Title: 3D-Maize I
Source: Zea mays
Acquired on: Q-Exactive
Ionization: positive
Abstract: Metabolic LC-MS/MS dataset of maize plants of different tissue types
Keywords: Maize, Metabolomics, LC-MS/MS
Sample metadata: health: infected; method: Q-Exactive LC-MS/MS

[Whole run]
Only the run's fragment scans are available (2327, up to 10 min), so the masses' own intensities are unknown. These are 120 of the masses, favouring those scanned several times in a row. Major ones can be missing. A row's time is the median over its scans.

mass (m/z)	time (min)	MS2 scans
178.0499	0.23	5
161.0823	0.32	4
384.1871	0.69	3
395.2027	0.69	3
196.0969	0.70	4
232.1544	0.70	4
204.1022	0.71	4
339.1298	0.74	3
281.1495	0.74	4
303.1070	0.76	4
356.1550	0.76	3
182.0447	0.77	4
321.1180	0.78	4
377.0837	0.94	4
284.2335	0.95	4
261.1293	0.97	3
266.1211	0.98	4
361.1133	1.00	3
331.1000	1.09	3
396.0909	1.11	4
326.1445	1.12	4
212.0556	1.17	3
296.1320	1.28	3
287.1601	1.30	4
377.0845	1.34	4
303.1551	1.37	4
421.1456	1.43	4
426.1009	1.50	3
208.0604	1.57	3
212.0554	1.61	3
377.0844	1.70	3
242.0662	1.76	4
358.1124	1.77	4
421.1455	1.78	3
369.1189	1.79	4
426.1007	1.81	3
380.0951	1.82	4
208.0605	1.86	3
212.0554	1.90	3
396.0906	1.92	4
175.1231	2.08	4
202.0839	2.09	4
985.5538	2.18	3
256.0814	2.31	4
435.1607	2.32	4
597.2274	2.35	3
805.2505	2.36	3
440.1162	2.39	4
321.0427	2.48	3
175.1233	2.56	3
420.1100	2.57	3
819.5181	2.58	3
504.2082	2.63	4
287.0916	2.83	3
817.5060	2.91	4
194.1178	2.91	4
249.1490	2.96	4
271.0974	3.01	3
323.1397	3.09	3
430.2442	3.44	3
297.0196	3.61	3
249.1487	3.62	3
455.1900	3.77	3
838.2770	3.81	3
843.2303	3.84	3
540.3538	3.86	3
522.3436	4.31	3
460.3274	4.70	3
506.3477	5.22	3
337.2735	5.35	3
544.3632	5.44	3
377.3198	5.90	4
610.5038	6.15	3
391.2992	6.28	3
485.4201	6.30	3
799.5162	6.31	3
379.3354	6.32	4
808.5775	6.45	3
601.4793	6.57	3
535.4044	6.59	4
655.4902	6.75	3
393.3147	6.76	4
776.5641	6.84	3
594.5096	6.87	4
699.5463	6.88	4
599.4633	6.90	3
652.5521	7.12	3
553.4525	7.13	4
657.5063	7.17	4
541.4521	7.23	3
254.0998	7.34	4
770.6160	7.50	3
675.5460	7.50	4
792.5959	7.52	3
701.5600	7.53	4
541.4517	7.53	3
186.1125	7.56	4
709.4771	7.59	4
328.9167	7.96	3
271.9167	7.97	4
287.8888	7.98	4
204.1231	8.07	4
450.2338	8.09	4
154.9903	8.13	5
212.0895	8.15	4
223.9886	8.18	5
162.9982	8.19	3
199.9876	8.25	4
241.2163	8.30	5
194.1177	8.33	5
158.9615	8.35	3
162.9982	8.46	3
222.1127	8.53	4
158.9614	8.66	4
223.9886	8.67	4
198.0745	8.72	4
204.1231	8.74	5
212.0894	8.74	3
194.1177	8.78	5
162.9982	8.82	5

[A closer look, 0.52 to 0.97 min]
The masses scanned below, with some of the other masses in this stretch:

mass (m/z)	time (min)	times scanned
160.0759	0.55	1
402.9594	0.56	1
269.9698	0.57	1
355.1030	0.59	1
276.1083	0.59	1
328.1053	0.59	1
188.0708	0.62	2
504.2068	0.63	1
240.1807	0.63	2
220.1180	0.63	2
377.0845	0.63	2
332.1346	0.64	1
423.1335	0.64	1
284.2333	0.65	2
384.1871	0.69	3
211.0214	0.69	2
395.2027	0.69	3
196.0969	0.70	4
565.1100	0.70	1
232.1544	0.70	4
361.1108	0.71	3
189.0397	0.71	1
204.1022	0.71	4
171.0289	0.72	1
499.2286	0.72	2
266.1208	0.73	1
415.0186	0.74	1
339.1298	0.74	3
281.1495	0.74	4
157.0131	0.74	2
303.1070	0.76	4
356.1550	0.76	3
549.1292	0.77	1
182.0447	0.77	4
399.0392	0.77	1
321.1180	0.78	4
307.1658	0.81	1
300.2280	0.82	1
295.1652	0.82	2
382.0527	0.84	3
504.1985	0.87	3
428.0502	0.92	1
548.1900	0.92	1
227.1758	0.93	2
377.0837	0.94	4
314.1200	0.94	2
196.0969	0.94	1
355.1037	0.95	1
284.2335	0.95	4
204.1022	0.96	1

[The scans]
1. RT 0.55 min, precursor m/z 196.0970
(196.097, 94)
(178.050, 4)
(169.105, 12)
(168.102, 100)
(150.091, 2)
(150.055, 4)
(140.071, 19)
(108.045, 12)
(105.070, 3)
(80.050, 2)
Ion formula C10H14NO3+; adduct and structure open. (p = 0.98).
Annotated peaks: 196.097: C10H14NO3+ (precursor) | 168.102: C9H14NO2+ (CO lost) | 140.071: C7H10NO2+ (C3H4O lost) | 108.045: C6H6NO+ (C4H8O2 lost)

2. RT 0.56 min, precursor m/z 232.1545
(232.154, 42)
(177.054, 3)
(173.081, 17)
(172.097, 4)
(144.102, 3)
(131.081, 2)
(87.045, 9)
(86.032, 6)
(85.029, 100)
C11H21NO4, seen as [M+H]+: CAR 4:0. Branching and the place of the chain on the backbone are not determined.
Annotated peaks: 232.154: C11H22NO4+ (precursor) | 173.081: C8H13O4+ (C3H9N lost) | 144.102: C7H14NO2+ (C4H8O2 lost) | 85.029: C4H5O2+

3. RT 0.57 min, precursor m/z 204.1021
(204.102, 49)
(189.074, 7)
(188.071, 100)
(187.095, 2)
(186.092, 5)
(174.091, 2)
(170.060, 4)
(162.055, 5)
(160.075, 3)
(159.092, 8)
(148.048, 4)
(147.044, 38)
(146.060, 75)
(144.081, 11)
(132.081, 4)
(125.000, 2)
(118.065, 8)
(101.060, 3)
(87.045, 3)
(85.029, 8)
Ion formula C12H14NO2+; adduct and structure open. (p = 1.00).
Annotated peaks: 204.102: C12H14NO2+ (precursor) | 188.071: C11H10NO2+ (CH4 lost) | 186.092: C12H12NO+ (H2O lost) | 170.060: C11H8NO+ | 162.055: C9H8NO2+ (C3H6 lost) | 147.044: C9H7O2+ (C3H7N lost) | 146.060: C9H8NO+ (C3H6O lost) | 144.081: C10H10N+ (C2H4O2 lost) | 132.081: C9H10N+ (C3H4O2 lost) | 118.065: C8H8N+ (C4H6O2 lost) | 85.029: C4H5O2+

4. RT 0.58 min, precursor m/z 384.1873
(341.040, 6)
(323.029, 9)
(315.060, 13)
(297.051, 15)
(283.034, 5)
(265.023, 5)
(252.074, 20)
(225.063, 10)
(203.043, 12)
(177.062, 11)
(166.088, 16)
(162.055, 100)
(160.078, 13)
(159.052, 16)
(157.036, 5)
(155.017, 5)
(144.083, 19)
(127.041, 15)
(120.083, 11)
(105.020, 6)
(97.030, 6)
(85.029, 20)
Ion formula C15H30NO10+; adduct and structure open. A better scan would help confirm this. (p = 0.91).
Annotated peaks: 203.043: C7H9NO6+• | 162.055: C9H8NO2+ | 85.029: C4H5O2+

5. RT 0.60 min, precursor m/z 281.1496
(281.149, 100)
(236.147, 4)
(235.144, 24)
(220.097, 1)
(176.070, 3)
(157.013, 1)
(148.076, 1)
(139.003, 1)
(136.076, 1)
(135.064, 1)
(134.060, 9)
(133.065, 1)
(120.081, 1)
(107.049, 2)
Ion formula probably C14H21N2O4+. (p = 0.90).
Annotated peaks: 281.149: C14H21N2O4+ (precursor) | 235.144: C13H19N2O2+ (CH2O2 lost) | 220.097: C12H14NO3+ (C2H7NO lost) | 176.070: C10H10NO2+ | 134.060: C8H8NO+ | 133.065: C9H9O+ | 107.049: C7H7O+

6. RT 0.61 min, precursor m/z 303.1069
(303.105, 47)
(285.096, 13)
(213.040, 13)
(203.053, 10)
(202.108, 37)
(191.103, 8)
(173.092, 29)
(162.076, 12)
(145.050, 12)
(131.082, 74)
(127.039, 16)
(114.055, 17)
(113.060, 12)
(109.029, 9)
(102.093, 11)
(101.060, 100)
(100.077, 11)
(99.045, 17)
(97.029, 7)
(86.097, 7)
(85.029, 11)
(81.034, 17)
Ion formula C13H19O8+; adduct and structure open. This ion alone may not settle the call. (p = 0.96).
Annotated peaks: 303.105: C13H19O8+ (precursor) | 285.096: C13H17O7+ (H2O lost) | 213.040: C9H9O6+ (C4H10O2 lost) | 145.050: C6H9O4+ | 127.039: C6H7O3+ | 113.060: C6H9O2+ | 109.029: C6H5O2+ | 101.060: C5H9O2+ | 99.045: C5H7O2+ | 97.029: C5H5O2+ | 85.029: C4H5O2+ | 81.034: C5H5O+

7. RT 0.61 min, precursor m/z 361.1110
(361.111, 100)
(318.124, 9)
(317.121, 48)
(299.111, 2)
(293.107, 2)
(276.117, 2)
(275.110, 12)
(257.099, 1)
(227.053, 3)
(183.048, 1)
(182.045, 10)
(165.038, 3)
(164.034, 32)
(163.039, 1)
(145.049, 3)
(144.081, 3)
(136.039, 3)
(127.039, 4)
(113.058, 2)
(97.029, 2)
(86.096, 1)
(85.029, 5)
Likely formula C13H22O10 ([M+Na]+, ion C13H22NaO10+). (p = 0.81).
Possible structures for C13H22O10 [M+Na]+ (probability): 0.14 CC(O)C(C)OC1OC(COC(=O)CC(=O)O)C(O)C(O)C1O (in silico) | 0.86 other
Annotated peaks: 361.111: C13H22NaO10+ (precursor) | 317.121: C12H22NaO8+ (CO2 lost) | 299.111: C12H20NaO7+ (CH2O3 lost) | 275.110: C10H20NaO7+ (C3H2O3 lost) | 227.053: C8H12NaO6+ | 145.049: C6H9O4+ | 127.039: C6H7O3+ | 113.058: C4H10NaO2+ | 85.029: C4H5O2+

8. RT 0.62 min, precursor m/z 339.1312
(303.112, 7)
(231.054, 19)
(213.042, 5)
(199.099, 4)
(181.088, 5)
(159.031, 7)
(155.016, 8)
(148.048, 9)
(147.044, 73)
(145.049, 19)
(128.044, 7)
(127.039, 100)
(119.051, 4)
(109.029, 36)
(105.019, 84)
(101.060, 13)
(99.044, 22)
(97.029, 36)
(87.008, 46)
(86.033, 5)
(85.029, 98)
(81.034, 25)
Elutes with scan 7, and together they fit one molecule, C13H22O10, as [M+Na]+ there and [M+H]+ here. From this scan alone: Low-mass fragments fit 127.039 C6H7O3+, 109.029 C6H5O2+, 105.019 C3H5O4+, 101.060 C5H9O2+, 99.044 C5H7O2+, 97.029 C5H5O2+, 87.008 C3H3O3+, 85.029 C4H5O2+, 81.034 C5H5O+. Candidate ion formulas, none certain: C17H20N2NaO4+, score 0.10.

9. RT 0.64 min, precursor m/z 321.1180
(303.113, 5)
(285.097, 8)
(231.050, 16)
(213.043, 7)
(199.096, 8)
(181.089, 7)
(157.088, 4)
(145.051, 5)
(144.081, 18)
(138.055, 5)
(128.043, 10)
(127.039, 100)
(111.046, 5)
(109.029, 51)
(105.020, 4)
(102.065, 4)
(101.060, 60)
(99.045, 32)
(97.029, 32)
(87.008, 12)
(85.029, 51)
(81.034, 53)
Likely formula C13H20O9 ([M+H]+, ion C13H21O9+). (p = 0.80).
Annotated peaks: 285.097: C13H17O7+ (2 H2O lost) | 231.050: C9H11O7+ (C4H10O2 lost) | 199.096: C10H15O4+ | 127.039: C6H7O3+ | 109.029: C6H5O2+ | 101.060: C5H9O2+ | 99.045: C5H7O2+ | 97.029: C5H5O2+ | 87.008: C3H3O3+ | 85.029: C4H5O2+ | 81.034: C5H5O+

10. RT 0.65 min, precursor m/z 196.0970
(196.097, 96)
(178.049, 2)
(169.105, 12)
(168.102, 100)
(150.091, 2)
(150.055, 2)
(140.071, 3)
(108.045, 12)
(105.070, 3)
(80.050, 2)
Ion formula C10H14NO3+; adduct and structure open. (p = 1.00). Likely class: Pyridines and derivatives.
Annotated peaks: 196.097: C10H14NO3+ (precursor) | 168.102: C9H14NO2+ (CO lost) | 108.045: C6H6NO+ (C4H8O2 lost)

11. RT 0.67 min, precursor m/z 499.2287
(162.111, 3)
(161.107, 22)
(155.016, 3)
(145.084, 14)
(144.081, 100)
Low-mass fragments fit 161.107 C10H13N2+, 144.081 C10H10N+.

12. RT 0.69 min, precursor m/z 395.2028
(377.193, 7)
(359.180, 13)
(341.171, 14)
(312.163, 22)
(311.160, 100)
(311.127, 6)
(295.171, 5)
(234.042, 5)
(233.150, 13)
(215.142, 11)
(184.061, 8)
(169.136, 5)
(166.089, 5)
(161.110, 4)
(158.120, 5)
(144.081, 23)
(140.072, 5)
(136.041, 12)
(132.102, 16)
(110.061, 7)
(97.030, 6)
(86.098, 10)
Likely formula C16H30N2O9 ([M+H]+, ion C16H31N2O9+). (p = 0.86).
Annotated peaks: 377.193: C16H29N2O8+ (H2O lost) | 341.171: C16H25N2O6+ (3 H2O lost) | 311.160: C15H23N2O5+ | 233.150: C10H21N2O4+ | 184.061: C8H10NO4+ | 144.081: C10H10N+ | 132.102: C6H14NO2+ | 110.061: C6H8NO+

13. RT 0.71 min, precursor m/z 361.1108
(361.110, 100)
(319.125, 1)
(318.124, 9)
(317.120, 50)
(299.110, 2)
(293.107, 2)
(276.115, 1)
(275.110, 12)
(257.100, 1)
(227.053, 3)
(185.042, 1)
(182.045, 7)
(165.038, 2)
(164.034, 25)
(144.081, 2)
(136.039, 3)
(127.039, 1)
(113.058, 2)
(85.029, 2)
Likely formula C13H22O10 ([M+Na]+, ion C13H22NaO10+). (p = 0.81).
Possible structures for C13H22O10 [M+Na]+ (probability): 0.14 CC(O)C(C)OC1OC(COC(=O)CC(=O)O)C(O)C(O)C1O (in silico) | 0.86 other
Annotated peaks: 361.110: C13H22NaO10+ (precursor) | 317.120: C12H22NaO8+ (CO2 lost) | 299.110: C12H20NaO7+ (CH2O3 lost) | 275.110: C10H20NaO7+ (C3H2O3 lost) | 227.053: C8H12NaO6+ | 85.029: C4H5O2+

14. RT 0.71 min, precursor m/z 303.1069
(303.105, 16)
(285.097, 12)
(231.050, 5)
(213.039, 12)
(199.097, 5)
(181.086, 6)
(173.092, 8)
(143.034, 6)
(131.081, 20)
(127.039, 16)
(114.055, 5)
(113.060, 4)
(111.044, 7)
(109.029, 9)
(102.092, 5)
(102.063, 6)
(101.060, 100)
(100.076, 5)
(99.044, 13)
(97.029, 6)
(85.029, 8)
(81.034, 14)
Comes out with scan 9, and together they fit one molecule, C13H20O9, as [M+H]+ there and [M+H-H2O]+ here. The ion is then C13H19O8+.
Annotated peaks: 303.105: C13H19O8+ (precursor) | 285.097: C13H17O7+ (H2O lost) | 231.050: C9H11O7+ (C4H8O lost) | 213.039: C9H9O6+ (C4H10O2 lost) | 199.097: C10H15O4+ | 181.086: C10H13O3+ | 143.034: C6H7O4+ | 127.039: C6H7O3+ | 111.044: C6H7O2+ | 109.029: C6H5O2+ | 101.060: C5H9O2+ | 99.044: C5H7O2+ | 97.029: C5H5O2+ | 85.029: C4H5O2+ | 81.034: C5H5O+

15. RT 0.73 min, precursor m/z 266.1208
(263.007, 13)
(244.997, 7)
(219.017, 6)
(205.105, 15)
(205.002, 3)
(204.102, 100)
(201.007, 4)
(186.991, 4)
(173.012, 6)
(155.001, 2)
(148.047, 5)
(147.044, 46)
Likely formula C14H20NO2S ([M]+, ion C14H20NO2S+). (p = 0.85).
Possible structures for C14H20NO2S [M]+ (probability): 0.24 C[S+](C)CCCNC(=O)C=Cc1ccc(O)cc1 (in silico) | 0.76 other
Annotated peaks: 204.102: C12H14NO2+ (C2H6S lost) | 147.044: C9H7O2+

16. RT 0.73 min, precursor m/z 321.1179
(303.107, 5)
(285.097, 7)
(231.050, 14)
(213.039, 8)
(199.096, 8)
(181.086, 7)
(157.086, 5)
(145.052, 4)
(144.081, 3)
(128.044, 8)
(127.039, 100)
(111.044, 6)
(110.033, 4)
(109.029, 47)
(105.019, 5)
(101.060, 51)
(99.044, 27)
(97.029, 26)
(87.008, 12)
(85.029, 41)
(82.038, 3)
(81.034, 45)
Likely formula C13H20O9 ([M+H]+, ion C13H21O9+). (p = 0.81).
Annotated peaks: 285.097: C13H17O7+ (2 H2O lost) | 231.050: C9H11O7+ (C4H10O2 lost) | 199.096: C10H15O4+ | 181.086: C10H13O3+ | 157.086: C8H13O3+ | 127.039: C6H7O3+ | 111.044: C6H7O2+ | 109.029: C6H5O2+ | 105.019: C3H5O4+ | 101.060: C5H9O2+ | 99.044: C5H7O2+ | 97.029: C5H5O2+ | 87.008: C3H3O3+ | 85.029: C4H5O2+ | 81.034: C5H5O+

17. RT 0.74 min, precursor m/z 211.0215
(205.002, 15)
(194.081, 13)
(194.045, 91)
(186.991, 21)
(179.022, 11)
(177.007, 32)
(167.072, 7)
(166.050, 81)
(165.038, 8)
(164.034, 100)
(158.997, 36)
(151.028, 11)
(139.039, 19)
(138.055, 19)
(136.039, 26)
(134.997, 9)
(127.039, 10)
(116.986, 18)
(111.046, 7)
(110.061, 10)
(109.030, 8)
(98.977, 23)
Ion formula C7H8NaO6+; adduct and structure open. This ion alone may not settle the call. Much of the strong signal is not assigned to this ion.

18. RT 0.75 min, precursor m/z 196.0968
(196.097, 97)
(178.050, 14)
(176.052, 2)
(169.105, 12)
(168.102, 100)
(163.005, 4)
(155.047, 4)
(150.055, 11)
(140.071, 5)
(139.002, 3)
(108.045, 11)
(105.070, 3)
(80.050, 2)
Ion formula C10H14NO3+; adduct and structure open. (p = 0.98).
Annotated peaks: 196.097: C10H14NO3+ (precursor) | 168.102: C9H14NO2+ (CO lost) | 150.055: C8H8NO2+ (C2H6O lost) | 140.071: C7H10NO2+ (C3H4O lost) | 108.045: C6H6NO+ (C4H8O2 lost)

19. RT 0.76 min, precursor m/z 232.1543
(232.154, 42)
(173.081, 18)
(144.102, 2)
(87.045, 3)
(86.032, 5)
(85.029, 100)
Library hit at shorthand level: CAR 4:0 | C11H21NO4 | [M+H]+.
Annotated peaks: 232.154: C11H22NO4+ (precursor) | 173.081: C8H13O4+ (C3H9N lost) | 144.102: C7H14NO2+ (C4H8O2 lost) | 85.029: C4H5O2+

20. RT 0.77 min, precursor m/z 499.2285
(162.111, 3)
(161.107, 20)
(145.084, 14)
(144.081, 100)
Low-mass fragments fit 161.107 C10H13N2+, 144.081 C10H10N+.

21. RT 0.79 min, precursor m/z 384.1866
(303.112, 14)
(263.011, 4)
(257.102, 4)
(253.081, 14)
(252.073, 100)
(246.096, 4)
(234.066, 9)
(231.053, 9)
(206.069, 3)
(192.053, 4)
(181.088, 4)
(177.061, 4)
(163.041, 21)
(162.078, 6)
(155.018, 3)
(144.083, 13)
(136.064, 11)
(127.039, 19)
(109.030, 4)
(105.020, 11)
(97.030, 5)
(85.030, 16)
Ion formula C15H30NO10+; adduct and structure open. A better scan would help confirm this. (p = 0.97).
Annotated peaks: 252.073: C8H14NO8+ | 127.039: C6H7O3+

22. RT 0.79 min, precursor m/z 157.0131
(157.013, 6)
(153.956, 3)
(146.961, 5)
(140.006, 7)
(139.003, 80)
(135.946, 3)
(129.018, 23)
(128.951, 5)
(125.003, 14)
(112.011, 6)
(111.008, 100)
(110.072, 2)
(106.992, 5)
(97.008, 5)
Ion formula C6H5O5+; adduct and structure open. A better scan would help confirm this. (p = 0.98).
Annotated peaks: 157.013: C6H5O5+ (precursor) | 129.018: C5H5O4+ (CO lost) | 111.008: C5H3O3+ (CH2O2 lost)

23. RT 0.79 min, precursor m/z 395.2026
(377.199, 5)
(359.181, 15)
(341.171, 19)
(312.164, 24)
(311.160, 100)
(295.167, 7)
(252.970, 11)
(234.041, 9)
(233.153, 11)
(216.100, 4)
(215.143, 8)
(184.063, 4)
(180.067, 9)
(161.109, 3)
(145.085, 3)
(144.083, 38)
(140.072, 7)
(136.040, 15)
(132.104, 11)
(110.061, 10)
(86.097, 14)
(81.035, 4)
Likely formula C16H30N2O9 ([M+H]+, ion C16H31N2O9+). (p = 0.84).
Annotated peaks: 359.181: C16H27N2O7+ (2 H2O lost) | 341.171: C16H25N2O6+ (3 H2O lost) | 311.160: C15H23N2O5+ | 295.167: C15H23N2O4+ | 215.143: C15H19O+ | 136.040: C7H6NO2+ | 86.097: C5H12N+

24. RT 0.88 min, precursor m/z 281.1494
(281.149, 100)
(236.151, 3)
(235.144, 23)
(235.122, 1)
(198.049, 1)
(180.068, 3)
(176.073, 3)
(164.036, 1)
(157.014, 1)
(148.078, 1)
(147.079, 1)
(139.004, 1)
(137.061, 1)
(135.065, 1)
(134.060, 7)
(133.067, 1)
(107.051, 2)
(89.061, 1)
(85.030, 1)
Ion formula probably C14H21N2O4+. A better scan would help confirm this. (p = 0.79).
Annotated peaks: 281.149: C14H21N2O4+ (precursor) | 235.144: C13H19N2O2+ (CH2O2 lost) | 180.068: C12H8N2+• | 137.061: C8H9O2+ | 134.060: C8H8NO+

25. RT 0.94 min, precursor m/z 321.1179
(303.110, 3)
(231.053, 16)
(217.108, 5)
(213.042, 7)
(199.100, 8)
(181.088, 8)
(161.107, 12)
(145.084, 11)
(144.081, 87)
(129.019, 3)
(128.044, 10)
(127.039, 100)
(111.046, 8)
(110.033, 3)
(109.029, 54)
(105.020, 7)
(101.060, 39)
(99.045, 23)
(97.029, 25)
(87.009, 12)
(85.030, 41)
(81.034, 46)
Ion formula probably C13H21O9+. This ion alone may not settle the call. (p = 0.71).
Annotated peaks: 217.108: C10H17O5+ | 127.039: C6H7O3+ | 109.029: C6H5O2+ | 101.060: C5H9O2+ | 99.045: C5H7O2+ | 97.029: C5H5O2+ | 81.034: C5H5O+

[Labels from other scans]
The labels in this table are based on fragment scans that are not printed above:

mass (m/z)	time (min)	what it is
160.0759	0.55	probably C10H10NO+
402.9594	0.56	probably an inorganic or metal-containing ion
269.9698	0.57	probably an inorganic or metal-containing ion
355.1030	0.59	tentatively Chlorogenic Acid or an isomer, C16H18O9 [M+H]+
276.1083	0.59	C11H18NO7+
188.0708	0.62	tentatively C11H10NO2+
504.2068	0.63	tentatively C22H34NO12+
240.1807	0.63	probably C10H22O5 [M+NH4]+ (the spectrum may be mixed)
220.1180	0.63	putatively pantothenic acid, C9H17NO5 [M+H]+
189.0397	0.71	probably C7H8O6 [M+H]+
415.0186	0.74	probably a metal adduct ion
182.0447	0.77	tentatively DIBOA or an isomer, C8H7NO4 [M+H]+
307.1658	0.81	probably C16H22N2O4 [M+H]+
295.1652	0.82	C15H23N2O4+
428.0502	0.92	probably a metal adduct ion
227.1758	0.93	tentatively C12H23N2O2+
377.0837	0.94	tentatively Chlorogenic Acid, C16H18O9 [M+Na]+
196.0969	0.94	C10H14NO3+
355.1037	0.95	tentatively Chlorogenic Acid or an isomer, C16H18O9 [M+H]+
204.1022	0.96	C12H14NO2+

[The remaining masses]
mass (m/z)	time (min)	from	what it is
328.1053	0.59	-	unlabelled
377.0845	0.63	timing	probably [M+Na]+ of the molecule that gives 355.1030 (tentatively Chlorogenic Acid or an isomer)
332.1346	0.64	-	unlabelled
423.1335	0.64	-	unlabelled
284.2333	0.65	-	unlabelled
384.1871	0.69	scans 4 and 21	probably C15H30NO10+
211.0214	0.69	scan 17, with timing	probably [M+Na]+ of the molecule that gives 189.0397 (C7H8O6)
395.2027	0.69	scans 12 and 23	probably C16H30N2O9 [M+H]+
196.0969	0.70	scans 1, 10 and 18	C10H14NO3+
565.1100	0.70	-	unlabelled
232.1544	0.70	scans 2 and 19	putatively CAR 4:0, C11H21NO4 [M+H]+
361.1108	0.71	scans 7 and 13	probably C13H22O10 [M+Na]+
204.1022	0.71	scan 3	C12H14NO2+
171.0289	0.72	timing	probably [M+H-H2O]+ of the molecule that gives 189.0397 (C7H8O6)
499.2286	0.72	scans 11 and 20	unlabelled
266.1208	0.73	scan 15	probably C14H20NO2S [M]+
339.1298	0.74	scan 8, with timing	probably [M+H]+ of the molecule that gives 361.1108 (C13H22O10)
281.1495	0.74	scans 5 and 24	tentatively C14H21N2O4+
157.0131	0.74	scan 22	probably C6H5O5+
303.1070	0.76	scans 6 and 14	probably C13H19O8+
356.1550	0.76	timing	probably [M+NH4]+ of the molecule that gives 361.1108 (C13H22O10)
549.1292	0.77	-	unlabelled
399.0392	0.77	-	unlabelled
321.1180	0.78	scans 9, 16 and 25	probably C13H20O9 [M+H]+
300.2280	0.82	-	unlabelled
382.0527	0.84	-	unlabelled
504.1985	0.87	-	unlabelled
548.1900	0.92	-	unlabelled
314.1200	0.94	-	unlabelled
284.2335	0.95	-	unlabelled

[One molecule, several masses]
- At 0.59 min, 2 masses probably come from one molecule, tentatively Chlorogenic Acid or an isomer (C16H18O9): 355.1030 [M+H]+ and 377.0845 [M+Na]+.
- At 0.71 min, 3 masses probably come from one molecule, C13H22O10: 361.1108 [M+Na]+, 339.1298 [M+H]+ and 356.1550 [M+NH4]+.
- At 0.71 min, 3 masses probably come from one molecule, C7H8O6: 189.0397 [M+H]+, 211.0214 [M+Na]+ and 171.0289 [M+H-H2O]+.